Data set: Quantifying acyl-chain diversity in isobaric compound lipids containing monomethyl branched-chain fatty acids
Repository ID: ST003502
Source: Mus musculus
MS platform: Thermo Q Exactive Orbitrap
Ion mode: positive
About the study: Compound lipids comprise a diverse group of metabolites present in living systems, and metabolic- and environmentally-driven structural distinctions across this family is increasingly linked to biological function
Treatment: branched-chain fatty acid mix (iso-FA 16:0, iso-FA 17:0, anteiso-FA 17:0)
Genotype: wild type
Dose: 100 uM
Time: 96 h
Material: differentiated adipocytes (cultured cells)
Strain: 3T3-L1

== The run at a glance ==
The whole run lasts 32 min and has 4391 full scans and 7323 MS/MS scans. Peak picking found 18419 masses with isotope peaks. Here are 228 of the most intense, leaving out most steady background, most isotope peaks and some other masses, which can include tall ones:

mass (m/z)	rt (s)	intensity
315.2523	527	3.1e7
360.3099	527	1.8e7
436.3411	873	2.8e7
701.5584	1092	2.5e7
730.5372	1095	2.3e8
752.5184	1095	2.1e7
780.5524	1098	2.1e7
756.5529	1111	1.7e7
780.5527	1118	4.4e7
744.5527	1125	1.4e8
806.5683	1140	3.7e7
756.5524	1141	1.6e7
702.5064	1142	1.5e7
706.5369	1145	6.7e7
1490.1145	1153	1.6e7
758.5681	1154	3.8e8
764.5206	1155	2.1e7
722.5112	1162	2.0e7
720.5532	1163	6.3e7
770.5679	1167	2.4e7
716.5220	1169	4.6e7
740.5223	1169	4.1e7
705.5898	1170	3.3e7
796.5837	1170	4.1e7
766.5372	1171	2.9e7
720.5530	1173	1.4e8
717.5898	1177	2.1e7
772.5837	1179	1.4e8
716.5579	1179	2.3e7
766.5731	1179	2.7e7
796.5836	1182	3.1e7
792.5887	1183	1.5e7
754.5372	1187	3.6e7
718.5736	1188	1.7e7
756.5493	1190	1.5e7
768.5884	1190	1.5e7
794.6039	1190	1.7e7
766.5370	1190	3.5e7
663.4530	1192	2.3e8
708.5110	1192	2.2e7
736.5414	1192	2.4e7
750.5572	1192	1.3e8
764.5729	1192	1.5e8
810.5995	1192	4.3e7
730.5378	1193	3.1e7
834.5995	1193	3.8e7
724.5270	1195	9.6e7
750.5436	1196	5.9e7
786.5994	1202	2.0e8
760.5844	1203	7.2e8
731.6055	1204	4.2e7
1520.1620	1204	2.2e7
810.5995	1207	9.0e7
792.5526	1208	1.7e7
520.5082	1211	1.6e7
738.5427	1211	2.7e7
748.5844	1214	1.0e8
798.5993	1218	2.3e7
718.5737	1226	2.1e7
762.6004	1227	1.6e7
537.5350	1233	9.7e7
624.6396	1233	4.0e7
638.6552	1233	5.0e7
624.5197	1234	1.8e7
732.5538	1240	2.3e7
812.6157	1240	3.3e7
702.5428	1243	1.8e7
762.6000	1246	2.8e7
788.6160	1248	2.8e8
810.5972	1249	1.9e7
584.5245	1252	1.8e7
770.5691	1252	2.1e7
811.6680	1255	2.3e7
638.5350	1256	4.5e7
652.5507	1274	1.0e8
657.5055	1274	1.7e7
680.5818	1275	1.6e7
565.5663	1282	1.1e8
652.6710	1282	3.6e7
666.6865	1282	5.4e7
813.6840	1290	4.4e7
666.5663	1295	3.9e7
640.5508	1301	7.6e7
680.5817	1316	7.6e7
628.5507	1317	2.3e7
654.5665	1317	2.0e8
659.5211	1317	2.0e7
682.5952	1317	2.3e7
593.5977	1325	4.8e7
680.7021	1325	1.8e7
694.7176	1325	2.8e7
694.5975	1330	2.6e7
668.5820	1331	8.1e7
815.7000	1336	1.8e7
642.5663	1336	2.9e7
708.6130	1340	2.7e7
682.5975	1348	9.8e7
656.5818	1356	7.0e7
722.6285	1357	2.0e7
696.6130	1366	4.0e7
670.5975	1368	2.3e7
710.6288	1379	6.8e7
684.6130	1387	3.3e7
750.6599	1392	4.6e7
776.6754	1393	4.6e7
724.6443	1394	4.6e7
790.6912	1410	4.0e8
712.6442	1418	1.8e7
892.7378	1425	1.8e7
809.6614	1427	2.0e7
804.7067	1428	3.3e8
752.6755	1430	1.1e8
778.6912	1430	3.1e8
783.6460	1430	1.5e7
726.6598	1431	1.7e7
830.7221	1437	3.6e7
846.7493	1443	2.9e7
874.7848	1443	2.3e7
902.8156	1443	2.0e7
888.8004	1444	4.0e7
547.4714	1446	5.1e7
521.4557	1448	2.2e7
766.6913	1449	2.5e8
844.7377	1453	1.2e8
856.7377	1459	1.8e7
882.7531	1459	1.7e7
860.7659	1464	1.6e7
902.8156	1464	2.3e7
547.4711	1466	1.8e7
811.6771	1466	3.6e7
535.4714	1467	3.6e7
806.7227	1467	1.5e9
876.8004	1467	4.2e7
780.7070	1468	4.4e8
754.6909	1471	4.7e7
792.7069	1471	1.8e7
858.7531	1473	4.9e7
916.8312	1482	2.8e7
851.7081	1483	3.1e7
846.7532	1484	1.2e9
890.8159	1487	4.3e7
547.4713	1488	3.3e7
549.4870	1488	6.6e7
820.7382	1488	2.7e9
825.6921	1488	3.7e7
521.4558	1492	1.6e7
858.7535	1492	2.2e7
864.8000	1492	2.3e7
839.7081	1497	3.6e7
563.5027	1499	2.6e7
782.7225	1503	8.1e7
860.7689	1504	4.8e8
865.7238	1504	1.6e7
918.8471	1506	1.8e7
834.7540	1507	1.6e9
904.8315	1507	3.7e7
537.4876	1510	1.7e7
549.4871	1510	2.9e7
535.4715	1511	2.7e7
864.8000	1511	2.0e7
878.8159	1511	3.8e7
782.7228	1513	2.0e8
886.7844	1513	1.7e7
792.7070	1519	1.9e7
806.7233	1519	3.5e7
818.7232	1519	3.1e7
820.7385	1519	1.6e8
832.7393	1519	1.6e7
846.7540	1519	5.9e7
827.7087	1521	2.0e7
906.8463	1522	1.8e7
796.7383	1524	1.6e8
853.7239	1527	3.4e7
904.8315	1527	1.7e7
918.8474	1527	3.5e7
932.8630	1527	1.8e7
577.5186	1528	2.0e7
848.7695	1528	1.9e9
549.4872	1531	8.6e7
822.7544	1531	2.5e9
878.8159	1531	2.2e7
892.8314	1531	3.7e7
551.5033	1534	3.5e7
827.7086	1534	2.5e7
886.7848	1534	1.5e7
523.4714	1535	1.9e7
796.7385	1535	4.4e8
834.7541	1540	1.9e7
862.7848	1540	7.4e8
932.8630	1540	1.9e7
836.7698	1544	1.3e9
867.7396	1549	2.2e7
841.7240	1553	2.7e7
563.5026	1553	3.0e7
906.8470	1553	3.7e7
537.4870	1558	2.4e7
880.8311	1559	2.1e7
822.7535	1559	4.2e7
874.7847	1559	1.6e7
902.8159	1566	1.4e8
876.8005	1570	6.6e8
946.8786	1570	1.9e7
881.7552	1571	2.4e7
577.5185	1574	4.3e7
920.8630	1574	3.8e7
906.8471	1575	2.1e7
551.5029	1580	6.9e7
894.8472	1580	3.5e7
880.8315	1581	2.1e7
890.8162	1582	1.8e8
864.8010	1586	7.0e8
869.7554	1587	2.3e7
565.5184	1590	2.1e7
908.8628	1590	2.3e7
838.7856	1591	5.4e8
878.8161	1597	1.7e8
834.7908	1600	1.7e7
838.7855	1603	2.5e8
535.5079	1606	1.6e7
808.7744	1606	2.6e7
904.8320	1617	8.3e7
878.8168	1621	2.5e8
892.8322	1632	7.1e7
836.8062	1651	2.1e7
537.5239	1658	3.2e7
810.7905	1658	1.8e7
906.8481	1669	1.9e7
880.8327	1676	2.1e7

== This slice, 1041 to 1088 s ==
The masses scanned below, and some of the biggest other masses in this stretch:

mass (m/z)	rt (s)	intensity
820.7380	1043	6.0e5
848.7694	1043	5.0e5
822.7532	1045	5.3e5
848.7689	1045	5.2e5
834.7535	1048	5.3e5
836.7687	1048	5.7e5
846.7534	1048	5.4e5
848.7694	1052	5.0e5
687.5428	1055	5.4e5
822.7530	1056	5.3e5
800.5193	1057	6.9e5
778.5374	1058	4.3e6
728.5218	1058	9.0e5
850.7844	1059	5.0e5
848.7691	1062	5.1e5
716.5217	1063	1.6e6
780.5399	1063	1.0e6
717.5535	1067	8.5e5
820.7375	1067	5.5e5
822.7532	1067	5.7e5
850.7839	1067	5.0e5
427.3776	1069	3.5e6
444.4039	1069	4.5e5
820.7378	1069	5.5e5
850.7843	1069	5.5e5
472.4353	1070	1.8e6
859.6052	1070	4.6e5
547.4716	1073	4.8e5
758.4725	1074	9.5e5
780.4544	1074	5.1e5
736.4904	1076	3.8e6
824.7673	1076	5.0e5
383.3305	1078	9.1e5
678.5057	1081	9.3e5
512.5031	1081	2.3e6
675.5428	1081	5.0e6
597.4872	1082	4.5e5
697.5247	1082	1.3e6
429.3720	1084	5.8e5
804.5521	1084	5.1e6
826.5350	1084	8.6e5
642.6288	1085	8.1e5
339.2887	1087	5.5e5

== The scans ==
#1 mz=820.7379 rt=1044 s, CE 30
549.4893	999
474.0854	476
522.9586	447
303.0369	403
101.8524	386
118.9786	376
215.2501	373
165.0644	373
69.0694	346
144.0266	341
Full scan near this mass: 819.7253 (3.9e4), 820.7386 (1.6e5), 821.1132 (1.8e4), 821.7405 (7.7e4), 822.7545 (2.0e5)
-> Tentative composition C51H98NO6+. Some main peaks are unassigned, so the spectrum may be mixed.

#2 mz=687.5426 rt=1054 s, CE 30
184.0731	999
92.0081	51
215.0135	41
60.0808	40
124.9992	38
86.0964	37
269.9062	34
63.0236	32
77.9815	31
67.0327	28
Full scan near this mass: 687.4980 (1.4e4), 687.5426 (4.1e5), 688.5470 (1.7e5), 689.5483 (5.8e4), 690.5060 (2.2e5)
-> SM 33:2;O2, C38H75N2O6P, [M+H]+; sphingomyelin by its class-specific fragments.
Assigned peaks: 60.0808: C3H10N+ | 184.0731: C5H15NO4P+

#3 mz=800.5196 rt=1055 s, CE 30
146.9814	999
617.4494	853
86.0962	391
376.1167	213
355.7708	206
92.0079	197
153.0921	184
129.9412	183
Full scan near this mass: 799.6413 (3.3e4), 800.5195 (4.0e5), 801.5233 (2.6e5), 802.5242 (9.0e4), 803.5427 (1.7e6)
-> Lipid PC 36:6 (C44H76NO8P, [M+Na]+); chains and positions are not fixed. This ion alone may not settle the call. (p = 0.90).
Assigned peaks: 86.0962: C5H12N+ | 146.9814: C2H5NaO4P+ | 617.4494: C32H67NaO7P+

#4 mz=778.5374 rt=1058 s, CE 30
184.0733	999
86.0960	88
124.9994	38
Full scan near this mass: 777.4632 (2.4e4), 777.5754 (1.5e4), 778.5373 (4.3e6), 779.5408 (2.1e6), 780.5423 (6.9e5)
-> Comes out with scan 3, and together they fit one molecule, C44H76NO8P, as [M+Na]+ there and [M+H]+ here. The ion is then C44H77NO8P+.
Assigned peaks: 86.0960: C5H12N+ | 184.0733: C5H15NO4P+

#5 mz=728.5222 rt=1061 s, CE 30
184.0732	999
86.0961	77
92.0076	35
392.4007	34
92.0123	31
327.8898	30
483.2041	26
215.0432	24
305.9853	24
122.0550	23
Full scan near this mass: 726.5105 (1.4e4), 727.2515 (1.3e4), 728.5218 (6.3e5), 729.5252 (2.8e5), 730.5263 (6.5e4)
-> Fragments are those of a phosphatidylcholine. Mass fits PC 32:3, C40H74NO8P, as [M+H]+.
Assigned peaks: 86.0961: C5H12N+ | 184.0732: C5H15NO4P+

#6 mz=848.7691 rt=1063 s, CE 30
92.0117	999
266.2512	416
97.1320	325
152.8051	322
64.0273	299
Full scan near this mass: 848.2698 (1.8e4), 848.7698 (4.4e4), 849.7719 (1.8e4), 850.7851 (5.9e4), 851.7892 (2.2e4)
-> Tentative composition C53H102NO6+. Some main peaks are unassigned, so the spectrum may be mixed.

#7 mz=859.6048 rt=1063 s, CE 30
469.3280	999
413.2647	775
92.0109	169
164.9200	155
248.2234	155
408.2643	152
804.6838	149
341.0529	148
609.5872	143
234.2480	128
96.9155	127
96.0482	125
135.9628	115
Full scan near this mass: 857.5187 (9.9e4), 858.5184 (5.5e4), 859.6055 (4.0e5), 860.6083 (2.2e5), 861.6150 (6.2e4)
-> Ion C52H84NaO8+, likely [2M+Na]+ of C26H42O4; structure open. This ion alone may not settle the call. (p = 0.86).
Assigned peaks: 408.2643: C27H36O3+• | 413.2647: C24H38NaO4+ | 469.3280: C28H46NaO4+

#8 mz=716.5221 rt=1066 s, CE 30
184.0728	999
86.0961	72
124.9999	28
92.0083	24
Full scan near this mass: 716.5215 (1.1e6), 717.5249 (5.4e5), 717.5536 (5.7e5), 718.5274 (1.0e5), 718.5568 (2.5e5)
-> Composition C39H75NO8P+; not identified further. (p = 0.99).
Assigned peaks: 86.0961: C5H12N+ | 184.0728: C5H15NO4P+

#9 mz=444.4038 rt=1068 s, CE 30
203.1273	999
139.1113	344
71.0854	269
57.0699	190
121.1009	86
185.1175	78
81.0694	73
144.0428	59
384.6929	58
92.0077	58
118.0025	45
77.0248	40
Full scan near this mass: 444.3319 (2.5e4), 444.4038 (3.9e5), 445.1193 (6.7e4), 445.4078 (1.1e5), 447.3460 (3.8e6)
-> Ion C26H54NO4+, likely [M+NH4]+ of C26H50O4; structure open. (p = 0.92).
Assigned peaks: 57.0699: C4H9+ | 71.0854: C5H11+ | 81.0694: C6H9+ | 121.1009: C9H13+ | 139.1113: C9H15O+ | 185.1175: C10H17O3+ | 203.1273: C10H19O4+
Possible structures for C26H50O4 [M+NH4]+ (probability): bis (2ethylhexyl) sebacate, CCCCC(CC)COC(=O)CCCCCCCCC(=O)OCC(CC)CCCC 0.22 | Dioctyl sebacate, CCCCCCCCOC(=O)CCCCCCCCC(=O)OCCCCCCCC 0.08 | not listed 0.70

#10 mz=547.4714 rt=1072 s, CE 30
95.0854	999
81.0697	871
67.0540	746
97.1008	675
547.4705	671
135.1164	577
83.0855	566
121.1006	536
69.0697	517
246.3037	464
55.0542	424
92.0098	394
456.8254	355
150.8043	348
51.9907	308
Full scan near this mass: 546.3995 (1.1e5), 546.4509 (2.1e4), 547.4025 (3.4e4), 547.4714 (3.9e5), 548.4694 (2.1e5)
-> Composition C35H63O4+; not identified further. (p = 0.97).
Assigned peaks: 55.0542: C4H7+ | 67.0540: C5H7+ | 69.0697: C5H9+ | 81.0697: C6H9+ | 83.0855: C6H11+ | 95.0854: C7H11+ | 97.1008: C7H13+ | 121.1006: C9H13+ | 135.1164: C10H15+ | 547.4705: C35H63O4+ (precursor)

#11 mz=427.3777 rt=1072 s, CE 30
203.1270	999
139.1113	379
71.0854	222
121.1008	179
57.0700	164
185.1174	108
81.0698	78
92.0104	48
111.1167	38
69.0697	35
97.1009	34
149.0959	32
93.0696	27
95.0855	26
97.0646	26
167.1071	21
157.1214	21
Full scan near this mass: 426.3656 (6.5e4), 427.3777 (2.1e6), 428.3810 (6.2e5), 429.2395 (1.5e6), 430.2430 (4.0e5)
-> Comes out with scan 9, and the two masses fit one molecule, C26H50O4, as [M+NH4]+ there and [M+H]+ here. That would make the ion C26H51O4+.
Assigned peaks: 57.0700: C4H9+ | 71.0854: C5H11+ | 81.0698: C6H9+ | 121.1008: C9H13+ | 139.1113: C9H15O+ | 185.1174: C10H17O3+ | 203.1270: C10H19O4+
Possible structures for C26H50O4 [M+H]+ (probability): bis (2ethylhexyl) sebacate, CCCCC(CC)COC(=O)CCCCCCCCC(=O)OCC(CC)CCCC 0.11 | Dioctyl sebacate, CCCCCCCCOC(=O)CCCCCCCCC(=O)OCCCCCCCC 0.08 | not listed 0.81

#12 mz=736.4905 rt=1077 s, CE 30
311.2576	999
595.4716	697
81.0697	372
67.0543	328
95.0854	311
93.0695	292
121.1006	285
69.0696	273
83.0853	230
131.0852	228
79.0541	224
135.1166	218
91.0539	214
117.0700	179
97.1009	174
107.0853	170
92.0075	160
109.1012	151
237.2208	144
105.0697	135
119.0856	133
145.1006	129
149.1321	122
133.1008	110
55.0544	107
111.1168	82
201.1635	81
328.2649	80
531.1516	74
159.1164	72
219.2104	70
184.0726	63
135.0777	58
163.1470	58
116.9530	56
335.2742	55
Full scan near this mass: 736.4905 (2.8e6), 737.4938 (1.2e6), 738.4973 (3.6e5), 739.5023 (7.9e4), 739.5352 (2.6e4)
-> Composition C41H71NO8P+; not identified further. (p = 1.00).
Assigned peaks: 55.0544: C4H7+ | 67.0543: C5H7+ | 69.0696: C5H9+ | 79.0541: C6H7+ | 81.0697: C6H9+ | 83.0853: C6H11+ | 91.0539: C7H7+ | 93.0695: C7H9+ | 95.0854: C7H11+ | 97.1009: C7H13+ | 105.0697: C8H9+ | 107.0853: C8H11+ | 109.1012: C8H13+ | 111.1168: C8H15+ | 117.0700: C9H9+ | 119.0856: C9H11+ | 121.1006: C9H13+ | 131.0852: C10H11+ | 133.1008: C10H13+ | 135.1166: C10H15+ | 145.1006: C11H13+ | 149.1321: C11H17+ | 159.1164: C12H15+ | 163.1470: C12H19+ | 184.0726: C5H15NO4P+ | 201.1635: C15H21+ | 219.2104: C16H27+ | 237.2208: C16H29O+ | 311.2576: C19H35O3+ | 595.4716: C39H63O4+

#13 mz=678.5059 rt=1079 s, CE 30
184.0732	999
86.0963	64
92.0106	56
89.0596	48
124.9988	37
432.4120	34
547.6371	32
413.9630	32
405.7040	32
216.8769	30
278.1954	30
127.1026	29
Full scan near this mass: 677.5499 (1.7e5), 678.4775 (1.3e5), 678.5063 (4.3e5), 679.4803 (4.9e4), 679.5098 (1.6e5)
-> PC 28:0, C36H72NO8P, [M+H]+; phosphatidylcholine by its class-specific fragments.
Assigned peaks: 86.0963: C5H12N+ | 184.0732: C5H15NO4P+

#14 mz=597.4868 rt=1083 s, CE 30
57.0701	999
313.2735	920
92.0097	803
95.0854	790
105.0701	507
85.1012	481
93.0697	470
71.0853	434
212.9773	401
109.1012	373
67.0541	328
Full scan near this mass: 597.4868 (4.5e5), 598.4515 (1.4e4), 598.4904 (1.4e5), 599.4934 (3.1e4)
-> Ion C39H65O4+; neutral C39H64O4, RDBE 8; structure open.
Assigned peaks: 57.0701: C4H9+ | 67.0541: C5H7+ | 71.0853: C5H11+ | 85.1012: C6H13+ | 93.0697: C7H9+ | 95.0854: C7H11+ | 105.0701: C8H9+ | 109.1012: C8H13+ | 313.2735: C19H37O3+

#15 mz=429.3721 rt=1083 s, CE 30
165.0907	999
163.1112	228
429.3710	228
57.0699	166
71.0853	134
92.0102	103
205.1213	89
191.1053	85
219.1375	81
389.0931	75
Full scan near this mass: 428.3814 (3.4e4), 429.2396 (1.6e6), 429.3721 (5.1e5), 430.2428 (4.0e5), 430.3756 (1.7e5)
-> Composition C29H49O2+; not identified further. (p = 0.98).
Assigned peaks: 57.0699: C4H9+ | 71.0853: C5H11+ | 163.1112: C11H15O+ | 165.0907: C10H13O2+ | 191.1053: C12H15O2+ | 205.1213: C13H17O2+ | 219.1375: C14H19O2+ | 429.3710: C29H49O2+ (precursor)
Possible structures for C29H48O2 [M+H]+ (probability): Cc1c(C)c2c(c(C)c1O)CCC(C)(C=CCC(C)CCCC(C)CCCC(C)C)O2 0.26 | not listed 0.74

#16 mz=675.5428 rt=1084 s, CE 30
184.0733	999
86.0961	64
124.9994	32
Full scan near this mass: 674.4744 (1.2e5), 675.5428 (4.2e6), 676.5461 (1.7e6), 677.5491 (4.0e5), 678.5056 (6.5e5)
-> Composition C37H76N2O6P+; not identified further. (p = 1.00).
Assigned peaks: 86.0961: C5H12N+ | 184.0733: C5H15NO4P+

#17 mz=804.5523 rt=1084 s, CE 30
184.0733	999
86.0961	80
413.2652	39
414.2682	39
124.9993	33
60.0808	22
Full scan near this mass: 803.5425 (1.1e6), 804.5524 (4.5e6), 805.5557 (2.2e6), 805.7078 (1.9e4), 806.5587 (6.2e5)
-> Fragments are those of a phosphatidylcholine. Mass fits PC 38:7, C46H78NO8P, as [M+H]+.
Assigned peaks: 86.0961: C5H12N+ | 184.0733: C5H15NO4P+

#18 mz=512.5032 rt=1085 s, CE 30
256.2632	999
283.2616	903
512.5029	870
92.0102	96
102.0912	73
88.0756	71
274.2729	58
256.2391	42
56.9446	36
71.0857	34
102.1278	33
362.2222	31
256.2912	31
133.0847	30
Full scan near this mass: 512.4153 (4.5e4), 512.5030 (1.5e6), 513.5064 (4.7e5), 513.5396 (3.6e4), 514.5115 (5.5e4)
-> Composition C32H66NO3+; not identified further. (p = 0.99).
Assigned peaks: 88.0756: C4H10NO+ | 102.0912: C5H12NO+ | 256.2632: C16H34NO+ | 274.2729: C16H36NO2+ | 283.2616: C18H35O2+ | 512.5029: C32H66NO3+ (precursor)

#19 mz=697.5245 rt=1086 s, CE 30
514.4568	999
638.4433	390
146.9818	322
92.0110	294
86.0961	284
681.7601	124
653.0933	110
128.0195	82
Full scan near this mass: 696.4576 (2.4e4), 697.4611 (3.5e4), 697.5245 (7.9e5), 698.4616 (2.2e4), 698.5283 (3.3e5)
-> Lipid SM 32:1;O2 (C37H75N2O6P, [M+Na]+); chains and positions are not fixed. (p = 0.99).
Assigned peaks: 86.0961: C5H12N+ | 92.0110: C3H3NNaO+ | 146.9818: C2H5NaO4P+ | 514.4568: C32H61NNaO2+

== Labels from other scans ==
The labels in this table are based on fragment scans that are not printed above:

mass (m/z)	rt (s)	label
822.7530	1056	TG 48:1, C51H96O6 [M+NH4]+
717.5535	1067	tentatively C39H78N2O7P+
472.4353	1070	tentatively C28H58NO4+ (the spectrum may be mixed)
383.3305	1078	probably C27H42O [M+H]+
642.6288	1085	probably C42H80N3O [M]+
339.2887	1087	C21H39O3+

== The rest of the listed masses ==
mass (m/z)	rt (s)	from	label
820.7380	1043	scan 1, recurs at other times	tentatively C51H98NO6+ (the spectrum may be mixed) (perhaps background, or a peak's tail)
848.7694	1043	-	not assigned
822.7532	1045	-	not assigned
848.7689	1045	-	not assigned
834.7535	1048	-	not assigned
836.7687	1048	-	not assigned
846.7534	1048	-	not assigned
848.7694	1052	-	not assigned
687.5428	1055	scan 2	SM 33:2;O2, C38H75N2O6P [M+H]+
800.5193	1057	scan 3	likely PC 36:6, C44H76NO8P [M+Na]+
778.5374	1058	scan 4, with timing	probably [M+H]+ of the molecule that gives 800.5193 (likely PC 36:6)
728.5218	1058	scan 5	PC 32:3, C40H74NO8P [M+H]+
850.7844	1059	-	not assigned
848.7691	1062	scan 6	tentatively C53H102NO6+ (the spectrum may be mixed)
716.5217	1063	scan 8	C39H75NO8P+
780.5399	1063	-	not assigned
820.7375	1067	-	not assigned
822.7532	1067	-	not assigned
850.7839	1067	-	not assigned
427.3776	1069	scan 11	probably C26H50O4 [M+H]+
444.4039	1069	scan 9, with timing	probably [M+NH4]+ of the molecule that gives 427.3776 (C26H50O4)
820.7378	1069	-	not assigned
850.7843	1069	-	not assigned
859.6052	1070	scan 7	probably C26H42O4 [2M+Na]+
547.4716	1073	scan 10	C35H63O4+
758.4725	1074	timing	probably [M+Na]+ of the molecule that gives 736.4904 (C41H70NO8P)
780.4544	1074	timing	probably [M+2Na-H]+ of the molecule that gives 736.4904 (C41H70NO8P)
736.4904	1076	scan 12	C41H71NO8P+, which with 758.4725 and 780.4544 fits [M+H]+ of C41H70NO8P
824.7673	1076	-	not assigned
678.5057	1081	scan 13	PC 28:0, C36H72NO8P [M+H]+
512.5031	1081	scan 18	C32H66NO3+
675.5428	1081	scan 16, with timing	probably [M+H]+ of the molecule that gives 697.5247 (SM 32:1;O2)
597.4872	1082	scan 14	C39H65O4+
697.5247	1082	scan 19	SM 32:1;O2, C37H75N2O6P [M+Na]+
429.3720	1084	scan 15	C29H49O2+
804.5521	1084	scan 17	PC 38:7, C46H78NO8P [M+H]+
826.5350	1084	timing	probably [M+Na]+ of the molecule that gives 804.5521 (PC 38:7)

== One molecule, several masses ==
- At 1057 s, 2 masses probably come from one molecule, likely PC 36:6 (C44H76NO8P): 800.5193 [M+Na]+ and 778.5374 [M+H]+.
- At 1069 s, 2 masses probably come from one molecule, C26H50O4: 427.3776 [M+H]+ and 444.4039 [M+NH4]+.
- At 1076 s, 3 masses probably come from one molecule, C41H70NO8P: 736.4904 [M+H]+, 758.4725 [M+Na]+ and 780.4544 [M+2Na-H]+.
- At 1082 s, 2 masses probably come from one molecule, SM 32:1;O2 (C37H75N2O6P): 697.5247 [M+Na]+ and 675.5428 [M+H]+.
- At 1084 s, 2 masses probably come from one molecule, PC 38:7 (C46H78NO8P): 804.5521 [M+H]+ and 826.5350 [M+Na]+.